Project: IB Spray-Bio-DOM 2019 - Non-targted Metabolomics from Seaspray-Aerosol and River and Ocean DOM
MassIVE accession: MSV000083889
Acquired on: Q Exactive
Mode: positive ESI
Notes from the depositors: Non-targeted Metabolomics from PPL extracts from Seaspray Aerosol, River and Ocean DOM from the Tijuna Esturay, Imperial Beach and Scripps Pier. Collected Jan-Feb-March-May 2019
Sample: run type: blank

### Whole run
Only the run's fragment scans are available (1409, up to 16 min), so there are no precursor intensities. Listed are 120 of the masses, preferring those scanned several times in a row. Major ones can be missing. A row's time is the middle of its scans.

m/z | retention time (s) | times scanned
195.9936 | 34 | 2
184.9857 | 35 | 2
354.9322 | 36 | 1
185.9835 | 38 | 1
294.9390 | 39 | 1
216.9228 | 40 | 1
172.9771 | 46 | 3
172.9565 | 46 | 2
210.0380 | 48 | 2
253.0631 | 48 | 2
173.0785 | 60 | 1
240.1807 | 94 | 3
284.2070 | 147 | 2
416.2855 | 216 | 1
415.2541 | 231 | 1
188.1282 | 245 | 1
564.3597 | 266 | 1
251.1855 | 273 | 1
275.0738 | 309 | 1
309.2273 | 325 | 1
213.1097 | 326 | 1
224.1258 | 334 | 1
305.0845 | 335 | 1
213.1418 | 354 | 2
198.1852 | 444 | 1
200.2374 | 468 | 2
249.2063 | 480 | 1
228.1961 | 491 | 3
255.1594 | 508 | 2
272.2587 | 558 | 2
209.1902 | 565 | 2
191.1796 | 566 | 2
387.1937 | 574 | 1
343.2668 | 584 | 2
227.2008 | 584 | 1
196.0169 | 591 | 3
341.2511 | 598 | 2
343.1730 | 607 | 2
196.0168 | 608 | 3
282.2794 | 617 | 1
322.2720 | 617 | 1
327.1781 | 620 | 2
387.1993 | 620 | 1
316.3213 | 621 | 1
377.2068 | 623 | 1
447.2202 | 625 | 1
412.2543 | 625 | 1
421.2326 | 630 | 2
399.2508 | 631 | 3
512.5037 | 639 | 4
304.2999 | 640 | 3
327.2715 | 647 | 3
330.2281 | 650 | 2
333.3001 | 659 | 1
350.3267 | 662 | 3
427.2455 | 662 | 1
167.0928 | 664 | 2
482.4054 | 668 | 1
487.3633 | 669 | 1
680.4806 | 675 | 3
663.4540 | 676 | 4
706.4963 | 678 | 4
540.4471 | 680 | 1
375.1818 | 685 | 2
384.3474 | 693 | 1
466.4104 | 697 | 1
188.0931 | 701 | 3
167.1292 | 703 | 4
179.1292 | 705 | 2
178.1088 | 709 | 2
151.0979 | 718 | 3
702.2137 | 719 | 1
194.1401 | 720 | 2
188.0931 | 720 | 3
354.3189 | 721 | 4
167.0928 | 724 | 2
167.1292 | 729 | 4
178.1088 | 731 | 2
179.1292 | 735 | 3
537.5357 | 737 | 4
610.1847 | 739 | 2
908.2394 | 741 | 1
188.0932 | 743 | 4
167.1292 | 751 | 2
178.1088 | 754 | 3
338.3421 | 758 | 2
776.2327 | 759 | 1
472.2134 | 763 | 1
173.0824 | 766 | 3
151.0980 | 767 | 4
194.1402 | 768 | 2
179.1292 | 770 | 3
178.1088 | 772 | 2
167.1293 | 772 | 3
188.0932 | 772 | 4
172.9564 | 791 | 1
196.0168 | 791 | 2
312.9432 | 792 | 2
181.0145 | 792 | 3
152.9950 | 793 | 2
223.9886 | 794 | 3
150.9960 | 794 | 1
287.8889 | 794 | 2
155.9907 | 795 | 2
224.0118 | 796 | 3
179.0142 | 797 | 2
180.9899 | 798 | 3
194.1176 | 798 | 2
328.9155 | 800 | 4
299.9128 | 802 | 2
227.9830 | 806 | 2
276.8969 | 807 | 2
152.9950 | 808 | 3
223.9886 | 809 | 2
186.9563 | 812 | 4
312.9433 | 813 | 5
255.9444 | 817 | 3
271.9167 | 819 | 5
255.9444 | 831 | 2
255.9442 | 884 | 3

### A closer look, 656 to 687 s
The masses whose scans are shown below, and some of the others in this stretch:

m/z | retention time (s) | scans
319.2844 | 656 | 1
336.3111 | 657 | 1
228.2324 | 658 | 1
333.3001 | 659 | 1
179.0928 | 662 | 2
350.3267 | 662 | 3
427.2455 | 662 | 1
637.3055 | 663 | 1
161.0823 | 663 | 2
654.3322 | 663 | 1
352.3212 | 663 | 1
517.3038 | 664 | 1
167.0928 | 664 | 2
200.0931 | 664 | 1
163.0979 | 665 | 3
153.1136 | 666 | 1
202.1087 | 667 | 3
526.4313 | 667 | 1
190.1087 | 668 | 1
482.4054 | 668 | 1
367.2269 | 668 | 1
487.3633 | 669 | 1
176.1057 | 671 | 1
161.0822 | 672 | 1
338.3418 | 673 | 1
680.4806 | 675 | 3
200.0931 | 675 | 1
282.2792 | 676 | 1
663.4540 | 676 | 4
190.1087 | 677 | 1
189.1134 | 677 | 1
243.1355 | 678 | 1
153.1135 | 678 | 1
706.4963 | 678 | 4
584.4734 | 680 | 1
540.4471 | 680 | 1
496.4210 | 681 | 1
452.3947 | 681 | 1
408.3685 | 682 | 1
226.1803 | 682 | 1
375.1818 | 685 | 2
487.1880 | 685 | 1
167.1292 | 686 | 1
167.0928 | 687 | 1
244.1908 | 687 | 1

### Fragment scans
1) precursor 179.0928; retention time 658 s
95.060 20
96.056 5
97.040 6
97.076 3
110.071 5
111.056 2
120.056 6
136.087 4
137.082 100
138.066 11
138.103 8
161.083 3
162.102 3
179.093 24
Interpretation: Composition C8H11N4O+; not identified further.
Peaks:
  179.093: C8H11N4O+ precursor
  138.066: C6H8N3O+ (loss of C2H3N)
  137.082: C6H9N4+ (loss of C2H2O)
  120.056: C6H6N3+ (loss of C2H5NO)
  110.071: C5H8N3+ (loss of C3H3NO)
  97.040: C4H5N2O+ (loss of C4H6N2)
  96.056: C4H6N3+ (loss of C4H5NO)
  95.060: C5H7N2+ (loss of C3H4N2O)

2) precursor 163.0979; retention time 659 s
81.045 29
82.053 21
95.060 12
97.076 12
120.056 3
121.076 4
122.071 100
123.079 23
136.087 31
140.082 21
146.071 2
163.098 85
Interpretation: Composition C8H11N4+; not identified further.
Peaks:
  163.098: C8H11N4+ precursor
  136.087: C7H10N3+ (loss of HCN)
  123.079: C6H9N3+•
  122.071: C6H8N3+ (loss of C2H3N)
  121.076: C7H9N2+ (loss of CH2N2)
  97.076: C5H9N2+ (loss of C3H2N2)
  95.060: C5H7N2+ (loss of C3H4N2)
  81.045: C4H5N2+ (loss of C4H6N2)

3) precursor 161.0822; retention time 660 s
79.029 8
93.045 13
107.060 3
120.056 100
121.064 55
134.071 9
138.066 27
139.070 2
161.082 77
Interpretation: Composition C8H9N4+; not identified further.
Peaks:
  161.082: C8H9N4+ precursor
  134.071: C7H8N3+ (loss of HCN)
  121.064: C6H7N3+•
  120.056: C6H6N3+ (loss of C2H3N)
  93.045: C5H5N2+ (loss of C3H4N2)
  79.029: C4H3N2+ (loss of C4H6N2)

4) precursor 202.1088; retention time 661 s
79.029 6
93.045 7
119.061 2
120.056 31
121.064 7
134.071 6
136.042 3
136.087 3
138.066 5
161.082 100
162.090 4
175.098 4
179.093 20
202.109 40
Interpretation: Composition C10H12N5+; not identified further.
Peaks:
  202.109: C10H12N5+ precursor
  161.082: C8H9N4+ (loss of C2H3N)
  134.071: C7H8N3+ (loss of C3H4N2)
  120.056: C6H6N3+ (loss of C4H6N2)
  93.045: C5H5N2+ (loss of C5H7N3)
  79.029: C4H3N2+ (loss of C6H9N3)

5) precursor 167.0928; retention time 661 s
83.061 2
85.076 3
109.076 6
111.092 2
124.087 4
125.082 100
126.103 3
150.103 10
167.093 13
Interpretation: C7H11N4O+; most likely C7H10N4O as [M+H]+. No structure assigned. Class: Organonitrogen compounds.
Ranked candidates for C7H10N4O [M+H]+:
  CC(=O)Nc1nc(C)nc(C)n1 (in silico) 0.06
  CC(=O)Nc1nnc(C)c(C)n1 (in silico) 0.05
  N-[6-(methylamino)pyrimidin-4-yl]acetamide, CNc1cc(NC(C)=O)ncn1 0.04
  something else 0.85
Peaks:
  167.093: C7H11N4O+ precursor
  125.082: C5H9N4+ (loss of C2H2O)
  109.076: C6H9N2+ (loss of CH2N2O)

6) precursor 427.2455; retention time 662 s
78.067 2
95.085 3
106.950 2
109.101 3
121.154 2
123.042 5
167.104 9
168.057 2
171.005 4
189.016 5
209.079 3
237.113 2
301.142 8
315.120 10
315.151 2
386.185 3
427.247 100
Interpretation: C24H36NaO5+; most likely C24H36O5 as [M+Na]+. No structure assigned. Class: Benzene and substituted derivatives.
Ranked candidates for C24H36O5 [M+Na]+:
  CCCCC(CC)COC(=O)c1ccccc1C(=O)OCC(CC)CCC(C)=O (in silico) 0.08
  2-O-octanoyl 1-O-octyl benzene-1,2-dicarboxylate, CCCCCCCCOC(=O)c1ccccc1C(=O)OC(=O)CCCCCCC 0.05
  something else 0.87
Peaks:
  427.247: C24H36NaO5+ precursor
  315.120: C16H20NaO5+ (loss of C8H16)
  301.142: C16H22NaO4+ (loss of C8H14O)
  237.113: C13H17O4+ (loss of C11H19NaO)
  209.079: C9H14NaO4+
  189.016: C8H6NaO4+
  168.057: C12H8O+•
  167.104: C8H16NaO2+
  123.042: C5H8NaO2+
  109.101: C8H13+
  95.085: C7H11+

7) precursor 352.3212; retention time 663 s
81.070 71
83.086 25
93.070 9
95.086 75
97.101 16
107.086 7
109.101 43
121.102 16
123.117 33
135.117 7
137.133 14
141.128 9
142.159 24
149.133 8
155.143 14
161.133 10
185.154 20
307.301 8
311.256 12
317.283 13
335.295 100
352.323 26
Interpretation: Composition C22H42NO2+; not identified further.
Peaks:
  352.323: C22H42NO2+ precursor
  335.295: C22H39O2+ (loss of NH3)
  307.301: C21H39O+ (loss of CH3NO)
  185.154: C11H21O2+ (loss of C11H21N)
  161.133: C12H17+
  155.143: C10H19O+ (loss of C12H23NO)
  149.133: C11H17+
  141.128: C9H17O+
  137.133: C10H17+
  135.117: C10H15+
  123.117: C9H15+
  121.102: C9H13+
  109.101: C8H13+
  107.086: C8H11+
  97.101: C7H13+
  95.086: C7H11+
  93.070: C7H9+
  83.086: C6H11+
  81.070: C6H9+

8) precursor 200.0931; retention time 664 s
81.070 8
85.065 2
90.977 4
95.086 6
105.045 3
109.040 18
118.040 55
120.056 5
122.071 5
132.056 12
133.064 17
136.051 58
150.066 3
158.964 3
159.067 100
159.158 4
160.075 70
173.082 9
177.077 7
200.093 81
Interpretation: Composition C10H10N5+; not identified further.
Peaks:
  200.093: C10H10N5+ precursor
  173.082: C9H9N4+ (loss of HCN)
  160.075: C8H8N4+•
  159.067: C8H7N4+ (loss of C2H3N)
  133.064: C7H7N3+•
  132.056: C7H6N3+ (loss of C3H4N2)
  122.071: C6H8N3+ (loss of C4H2N2)
  120.056: C6H6N3+ (loss of C4H4N2)
  118.040: C6H4N3+ (loss of C4H6N2)

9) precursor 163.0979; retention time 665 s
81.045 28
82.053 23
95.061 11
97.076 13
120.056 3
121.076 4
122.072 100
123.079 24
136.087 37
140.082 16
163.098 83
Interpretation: Composition C8H11N4+; not identified further.
Peaks:
  163.098: C8H11N4+ precursor
  136.087: C7H10N3+ (loss of HCN)
  123.079: C6H9N3+•
  122.072: C6H8N3+ (loss of C2H3N)
  121.076: C7H9N2+ (loss of CH2N2)
  97.076: C5H9N2+ (loss of C3H2N2)
  95.061: C5H7N2+ (loss of C3H4N2)
  81.045: C4H5N2+ (loss of C4H6N2)

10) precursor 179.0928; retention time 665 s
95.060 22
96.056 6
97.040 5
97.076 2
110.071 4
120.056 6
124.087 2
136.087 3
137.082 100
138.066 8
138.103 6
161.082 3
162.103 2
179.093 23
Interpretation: Composition C8H11N4O+; not identified further.
Peaks:
  179.093: C8H11N4O+ precursor
  138.066: C6H8N3O+ (loss of C2H3N)
  137.082: C6H9N4+ (loss of C2H2O)
  120.056: C6H6N3+ (loss of C2H5NO)
  110.071: C5H8N3+ (loss of C3H3NO)
  97.040: C4H5N2O+ (loss of C4H6N2)
  96.056: C4H6N3+ (loss of C4H5NO)
  95.060: C5H7N2+ (loss of C3H4N2O)

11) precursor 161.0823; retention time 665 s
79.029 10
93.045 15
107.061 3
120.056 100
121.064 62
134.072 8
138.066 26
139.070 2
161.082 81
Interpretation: Composition C8H9N4+; not identified further.
Peaks:
  161.082: C8H9N4+ precursor
  134.072: C7H8N3+ (loss of HCN)
  121.064: C6H7N3+•
  120.056: C6H6N3+ (loss of C2H3N)
  93.045: C5H5N2+ (loss of C3H4N2)
  79.029: C4H3N2+ (loss of C4H6N2)

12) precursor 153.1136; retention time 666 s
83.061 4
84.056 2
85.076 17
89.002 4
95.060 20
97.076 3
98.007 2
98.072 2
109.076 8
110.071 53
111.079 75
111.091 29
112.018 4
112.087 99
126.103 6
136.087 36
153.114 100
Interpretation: Composition C7H13N4+; not identified further.
Peaks:
  153.114: C7H13N4+ precursor
  136.087: C7H10N3+ (loss of NH3)
  126.103: C6H12N3+ (loss of HCN)
  112.087: C5H10N3+ (loss of C2H3N)
  111.091: C6H11N2+ (loss of CH2N2)
  110.071: C5H8N3+ (loss of C2H5N)
  109.076: C6H9N2+ (loss of CH4N2)
  95.060: C5H7N2+ (loss of C2H6N2)
  85.076: C4H9N2+ (loss of C3H4N2)
  83.061: C4H7N2+ (loss of C3H6N2)

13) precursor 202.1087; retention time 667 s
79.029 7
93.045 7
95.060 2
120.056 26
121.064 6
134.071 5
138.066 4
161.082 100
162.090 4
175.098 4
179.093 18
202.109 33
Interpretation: Composition C10H12N5+; not identified further.
Peaks:
  202.109: C10H12N5+ precursor
  175.098: C9H11N4+ (loss of HCN)
  161.082: C8H9N4+ (loss of C2H3N)
  134.071: C7H8N3+ (loss of C3H4N2)
  120.056: C6H6N3+ (loss of C4H6N2)
  93.045: C5H5N2+ (loss of C5H7N3)
  79.029: C4H3N2+ (loss of C6H9N3)

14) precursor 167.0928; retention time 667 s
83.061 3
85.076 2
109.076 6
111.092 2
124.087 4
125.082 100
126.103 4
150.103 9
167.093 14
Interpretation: C7H11N4O+; most likely C7H10N4O as [M+H]+. No structure assigned. Class: Organonitrogen compounds.
Ranked candidates for C7H10N4O [M+H]+:
  CC(=O)Nc1nc(C)nc(C)n1 (in silico) 0.06
  CC(=O)Nc1nnc(C)c(C)n1 (in silico) 0.05
  N-[6-(methylamino)pyrimidin-4-yl]acetamide, CNc1cc(NC(C)=O)ncn1 0.04
  something else 0.85
Peaks:
  167.093: C7H11N4O+ precursor
  125.082: C5H9N4+ (loss of C2H2O)
  124.087: C6H10N3+ (loss of HNCO)
  109.076: C6H9N2+ (loss of CH2N2O)

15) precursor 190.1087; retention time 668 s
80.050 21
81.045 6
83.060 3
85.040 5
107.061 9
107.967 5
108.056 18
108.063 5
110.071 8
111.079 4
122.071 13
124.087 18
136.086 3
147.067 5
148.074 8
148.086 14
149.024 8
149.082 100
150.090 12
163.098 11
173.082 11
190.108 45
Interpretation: Composition C9H12N5+; not identified further.
Peaks:
  190.108: C9H12N5+ precursor
  173.082: C9H9N4+ (loss of NH3)
  163.098: C8H11N4+ (loss of HCN)
  150.090: C7H10N4+•
  149.082: C7H9N4+ (loss of C2H3N)
  148.086: C8H10N3+ (loss of CH2N2)
  147.067: C7H7N4+ (loss of C2H5N)
  124.087: C6H10N3+ (loss of C3H2N2)
  122.071: C6H8N3+ (loss of C3H4N2)
  110.071: C5H8N3+ (loss of C4H4N2)
  108.056: C5H6N3+ (loss of C4H6N2)
  107.061: C6H7N2+ (loss of C3H5N3)
  81.045: C4H5N2+ (loss of C5H7N3)
  80.050: C5H6N+ (loss of C4H6N4)

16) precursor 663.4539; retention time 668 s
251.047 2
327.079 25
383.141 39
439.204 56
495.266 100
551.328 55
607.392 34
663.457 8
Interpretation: Tris(2,4-di-tert-butylphenyl)phosphate, C42H63O4P, [M+H]+, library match (level 2). SMILES CC(C)(C)c1ccc(OP(=O)(Oc2ccc(C(C)(C)C)cc2C(C)(C)C)Oc2ccc(C(C)(C)C)cc2C(C)(C)C)c(C(C)(C)C)c1. Class: Organic phosphoric acids and derivatives.
Peaks:
  663.457: C42H64O4P+ precursor
  607.392: C38H56O4P+ (loss of C4H8)
  551.328: C34H48O4P+ (loss of C8H16)
  495.266: C30H40O4P+ (loss of C12H24)
  439.204: C26H32O4P+
  383.141: C22H24O4P+

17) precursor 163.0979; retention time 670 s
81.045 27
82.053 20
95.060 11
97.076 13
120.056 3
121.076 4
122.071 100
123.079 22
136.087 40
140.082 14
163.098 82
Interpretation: Composition C8H11N4+; not identified further.
Peaks:
  163.098: C8H11N4+ precursor
  136.087: C7H10N3+ (loss of HCN)
  123.079: C6H9N3+•
  122.071: C6H8N3+ (loss of C2H3N)
  121.076: C7H9N2+ (loss of CH2N2)
  97.076: C5H9N2+ (loss of C3H2N2)
  95.060: C5H7N2+ (loss of C3H4N2)
  81.045: C4H5N2+ (loss of C4H6N2)

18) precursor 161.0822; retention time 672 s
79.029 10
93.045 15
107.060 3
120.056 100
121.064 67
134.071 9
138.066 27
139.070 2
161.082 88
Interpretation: Composition C8H9N4+; not identified further.
Peaks:
  161.082: C8H9N4+ precursor
  134.071: C7H8N3+ (loss of HCN)
  121.064: C6H7N3+•
  120.056: C6H6N3+ (loss of C2H3N)
  93.045: C5H5N2+ (loss of C3H4N2)
  79.029: C4H3N2+ (loss of C4H6N2)

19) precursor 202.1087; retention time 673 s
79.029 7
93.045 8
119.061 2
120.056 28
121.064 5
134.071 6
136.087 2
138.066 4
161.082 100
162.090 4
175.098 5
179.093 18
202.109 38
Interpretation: Composition C10H12N5+; not identified further.
Peaks:
  202.109: C10H12N5+ precursor
  175.098: C9H11N4+ (loss of HCN)
  161.082: C8H9N4+ (loss of C2H3N)
  134.071: C7H8N3+ (loss of C3H4N2)
  120.056: C6H6N3+ (loss of C4H6N2)
  93.045: C5H5N2+ (loss of C5H7N3)
  79.029: C4H3N2+ (loss of C6H9N3)

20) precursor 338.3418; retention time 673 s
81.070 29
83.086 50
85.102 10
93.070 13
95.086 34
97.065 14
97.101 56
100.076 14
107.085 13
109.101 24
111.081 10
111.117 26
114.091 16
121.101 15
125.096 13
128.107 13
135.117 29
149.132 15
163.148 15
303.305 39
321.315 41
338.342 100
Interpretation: C22H44NO+; most likely C22H43NO as [M+H]+. No structure assigned. Class: Fatty Acyls.
Peaks:
  338.342: C22H44NO+ precursor
  321.315: C22H41O+ (loss of NH3)
  303.305: C22H39+ (loss of H2O + NH3)
  163.148: C12H19+
  149.132: C11H17+
  135.117: C10H15+
  128.107: C7H14NO+
  125.096: C8H13O+
  121.101: C9H13+
  114.091: C6H12NO+
  111.117: C8H15+
  111.081: C7H11O+
  109.101: C8H13+
  107.085: C8H11+
  100.076: C5H10NO+
  97.101: C7H13+
  97.065: C6H9O+
  95.086: C7H11+
  93.070: C7H9+
  85.102: C6H13+
  83.086: C6H11+
  81.070: C6H9+

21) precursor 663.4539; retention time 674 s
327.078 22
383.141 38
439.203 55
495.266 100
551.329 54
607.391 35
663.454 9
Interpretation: Neutral formula C42H63O4P ([M+H]+); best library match Tris(2,4-di-tert-butylphenyl)phosphate, SMILES C(C)(C)(C)c1ccc(OP(=O)(Oc2ccc(C(C)(C)C)cc2C(C)(C)C)Oc2ccc(C(C)(C)C)cc2C(C)(C)C)c(C(C)(C)C)c1. (Organic phosphoric acids and derivatives).
Peaks:
  663.454: C42H64O4P+ precursor
  607.391: C38H56O4P+ (loss of C4H8)
  551.329: C34H48O4P+ (loss of C8H16)
  495.266: C30H40O4P+ (loss of C12H24)
  439.203: C26H32O4P+
  383.141: C22H24O4P+

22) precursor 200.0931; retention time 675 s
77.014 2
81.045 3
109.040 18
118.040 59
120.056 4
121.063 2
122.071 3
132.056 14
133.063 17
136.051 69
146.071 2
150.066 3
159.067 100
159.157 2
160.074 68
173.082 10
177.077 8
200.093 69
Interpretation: Composition C10H10N5+; not identified further.
Peaks:
  200.093: C10H10N5+ precursor
  173.082: C9H9N4+ (loss of HCN)
  160.074: C8H8N4+•
  159.067: C8H7N4+ (loss of C2H3N)
  133.063: C7H7N3+•
  132.056: C7H6N3+ (loss of C3H4N2)
  118.040: C6H4N3+ (loss of C4H6N2)

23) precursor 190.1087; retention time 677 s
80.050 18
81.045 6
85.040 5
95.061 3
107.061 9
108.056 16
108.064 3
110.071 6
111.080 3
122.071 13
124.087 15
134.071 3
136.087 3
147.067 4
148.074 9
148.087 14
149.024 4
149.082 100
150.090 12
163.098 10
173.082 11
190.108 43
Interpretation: Composition C9H12N5+; not identified further.
Peaks:
  190.108: C9H12N5+ precursor
  173.082: C9H9N4+ (loss of NH3)
  163.098: C8H11N4+ (loss of HCN)
  150.090: C7H10N4+•
  149.082: C7H9N4+ (loss of C2H3N)
  148.087: C8H10N3+ (loss of CH2N2)
  124.087: C6H10N3+ (loss of C3H2N2)
  122.071: C6H8N3+ (loss of C3H4N2)
  110.071: C5H8N3+ (loss of C4H4N2)
  108.056: C5H6N3+ (loss of C4H6N2)
  107.061: C6H7N2+ (loss of C3H5N3)
  81.045: C4H5N2+ (loss of C5H7N3)
  80.050: C5H6N+ (loss of C4H6N4)

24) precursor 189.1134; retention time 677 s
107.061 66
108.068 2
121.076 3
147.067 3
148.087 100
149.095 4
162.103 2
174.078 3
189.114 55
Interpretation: Composition C10H13N4+; not identified further.
Peaks:
  189.114: C10H13N4+ precursor
  148.087: C8H10N3+ (loss of C2H3N)
  107.061: C6H7N2+ (loss of C4H6N2)

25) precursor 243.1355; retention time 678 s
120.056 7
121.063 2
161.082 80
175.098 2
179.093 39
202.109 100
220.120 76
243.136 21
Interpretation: Composition C12H15N6+; not identified further. This ion alone may not settle the call.
Peaks:
  243.136: C12H15N6+ precursor
  202.109: C10H12N5+ (loss of C2H3N)
  161.082: C8H9N4+ (loss of C4H6N2)
  120.056: C6H6N3+ (loss of C6H9N3)

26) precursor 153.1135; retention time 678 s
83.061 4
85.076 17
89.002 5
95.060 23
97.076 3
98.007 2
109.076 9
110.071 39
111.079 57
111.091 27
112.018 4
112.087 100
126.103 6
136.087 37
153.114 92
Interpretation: Composition C7H13N4+; not identified further.
Peaks:
  153.114: C7H13N4+ precursor
  136.087: C7H10N3+ (loss of NH3)
  126.103: C6H12N3+ (loss of HCN)
  112.087: C5H10N3+ (loss of C2H3N)
  111.091: C6H11N2+ (loss of CH2N2)
  110.071: C5H8N3+ (loss of C2H5N)
  109.076: C6H9N2+ (loss of CH4N2)
  95.060: C5H7N2+ (loss of C2H6N2)
  85.076: C4H9N2+ (loss of C3H4N2)

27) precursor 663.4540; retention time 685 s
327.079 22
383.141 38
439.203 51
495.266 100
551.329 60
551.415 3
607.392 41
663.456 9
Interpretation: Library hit: Tris(2,4-di-tert-butylphenyl)phosphate; C42H63O4P; [M+H]+; CC(C)(C)c1ccc(OP(=O)(Oc2ccc(C(C)(C)C)cc2C(C)(C)C)Oc2ccc(C(C)(C)C)cc2C(C)(C)C)c(C(C)(C)C)c1. Belongs to Organic phosphoric acids and derivatives.
Peaks:
  663.456: C42H64O4P+ precursor
  607.392: C38H56O4P+ (loss of C4H8)
  551.329: C34H48O4P+ (loss of C8H16)
  495.266: C30H40O4P+ (loss of C12H24)
  439.203: C26H32O4P+
  383.141: C22H24O4P+

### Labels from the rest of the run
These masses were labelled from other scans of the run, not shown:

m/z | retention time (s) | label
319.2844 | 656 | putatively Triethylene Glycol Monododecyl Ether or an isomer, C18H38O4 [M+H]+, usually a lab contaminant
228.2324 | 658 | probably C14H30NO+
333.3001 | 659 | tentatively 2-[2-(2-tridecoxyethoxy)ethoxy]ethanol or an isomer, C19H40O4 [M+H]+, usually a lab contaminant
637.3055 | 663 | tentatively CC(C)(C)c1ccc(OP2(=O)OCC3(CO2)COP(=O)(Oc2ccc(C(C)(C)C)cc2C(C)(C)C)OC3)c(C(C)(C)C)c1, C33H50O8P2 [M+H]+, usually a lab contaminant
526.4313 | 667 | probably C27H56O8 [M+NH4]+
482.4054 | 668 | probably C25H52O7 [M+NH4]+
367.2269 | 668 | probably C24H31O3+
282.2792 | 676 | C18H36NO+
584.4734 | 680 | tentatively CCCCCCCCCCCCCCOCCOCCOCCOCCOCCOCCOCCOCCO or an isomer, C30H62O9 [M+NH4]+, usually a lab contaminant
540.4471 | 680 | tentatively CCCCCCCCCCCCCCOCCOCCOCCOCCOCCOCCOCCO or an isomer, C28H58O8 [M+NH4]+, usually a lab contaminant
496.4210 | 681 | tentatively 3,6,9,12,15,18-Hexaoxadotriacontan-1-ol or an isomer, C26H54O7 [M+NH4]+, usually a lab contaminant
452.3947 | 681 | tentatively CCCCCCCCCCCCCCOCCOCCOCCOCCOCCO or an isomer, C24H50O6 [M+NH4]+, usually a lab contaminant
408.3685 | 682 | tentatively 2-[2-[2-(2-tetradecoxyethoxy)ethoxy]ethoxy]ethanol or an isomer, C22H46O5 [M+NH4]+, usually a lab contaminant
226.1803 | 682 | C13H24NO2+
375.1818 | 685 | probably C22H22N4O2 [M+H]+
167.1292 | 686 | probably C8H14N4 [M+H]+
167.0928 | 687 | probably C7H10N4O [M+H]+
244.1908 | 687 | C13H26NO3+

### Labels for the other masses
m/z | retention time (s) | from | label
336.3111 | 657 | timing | probably [M+NH4]+ of the molecule that gives 319.2844 (putatively Triethylene Glycol Monododecyl Ether or an isomer), usually a lab contaminant
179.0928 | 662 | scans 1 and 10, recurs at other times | C8H11N4O+ (perhaps background, or a peak's tail)
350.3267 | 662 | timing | probably [M+NH4]+ of the molecule that gives 333.3001 (tentatively 2-[2-(2-tridecoxyethoxy)ethoxy]ethanol or an isomer), usually a lab contaminant
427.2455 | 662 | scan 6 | probably C24H36O5 [M+Na]+
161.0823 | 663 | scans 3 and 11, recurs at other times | C8H9N4+ (perhaps background, or a peak's tail)
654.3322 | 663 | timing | probably [M+NH4]+ of the molecule that gives 637.3055 (C33H50O8P2), usually a lab contaminant
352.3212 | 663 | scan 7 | C22H42NO2+
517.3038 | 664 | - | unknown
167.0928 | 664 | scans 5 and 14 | probably C7H10N4O [M+H]+
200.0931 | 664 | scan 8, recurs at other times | C10H10N5+ (perhaps background, or a peak's tail)
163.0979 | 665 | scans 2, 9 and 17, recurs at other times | C8H11N4+ (perhaps background, or a peak's tail)
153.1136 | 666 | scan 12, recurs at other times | C7H13N4+ (perhaps background, or a peak's tail)
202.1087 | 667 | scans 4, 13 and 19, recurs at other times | C10H12N5+ (perhaps background, or a peak's tail)
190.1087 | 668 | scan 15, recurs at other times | C9H12N5+ (perhaps background, or a peak's tail)
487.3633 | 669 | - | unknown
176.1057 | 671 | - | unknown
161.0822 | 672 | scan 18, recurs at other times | C8H9N4+ (perhaps background, or a peak's tail)
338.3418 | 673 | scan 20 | probably C22H43NO [M+H]+
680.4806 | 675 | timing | probably [M+NH4]+ of the molecule that gives 663.4540 (putatively Tris(2,4-di-tert-butylphenyl)phosphate), usually a lab contaminant
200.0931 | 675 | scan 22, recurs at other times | C10H10N5+ (perhaps background, or a peak's tail)
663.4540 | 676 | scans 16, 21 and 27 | putatively Tris(2,4-di-tert-butylphenyl)phosphate, C42H63O4P [M+H]+, usually a lab contaminant
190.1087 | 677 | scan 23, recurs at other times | C9H12N5+ (perhaps background, or a peak's tail)
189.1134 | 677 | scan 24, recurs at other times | C10H13N4+ (perhaps background, or a peak's tail)
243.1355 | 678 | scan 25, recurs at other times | probably C12H15N6+ (perhaps background, or a peak's tail)
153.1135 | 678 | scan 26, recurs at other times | C7H13N4+ (perhaps background, or a peak's tail)
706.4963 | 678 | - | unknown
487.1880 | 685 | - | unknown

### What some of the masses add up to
- At 656 s, 2 masses probably come from one molecule, putatively Triethylene Glycol Monododecyl Ether or an isomer (C18H38O4), usually a lab contaminant: 319.2844 [M+H]+ and 336.3111 [M+NH4]+.
- At 659 s, 2 masses probably come from one molecule, tentatively 2-[2-(2-tridecoxyethoxy)ethoxy]ethanol or an isomer (C19H40O4), usually a lab contaminant: 333.3001 [M+H]+ and 350.3267 [M+NH4]+.
- At 663 s, 2 masses probably come from one molecule, tentatively CC(C)(C)c1ccc(OP2(=O)OCC3(CO2)COP(=O)(Oc2ccc(C(C)(C)C)cc2C(C)(C)C)OC3)c(C(C)(C)C)c1 (C33H50O8P2), usually a lab contaminant: 637.3055 [M+H]+ and 654.3322 [M+NH4]+.
- At 676 s, 2 masses probably come from one molecule, putatively Tris(2,4-di-tert-butylphenyl)phosphate (C42H63O4P), usually a lab contaminant: 663.4540 [M+H]+ and 680.4806 [M+NH4]+.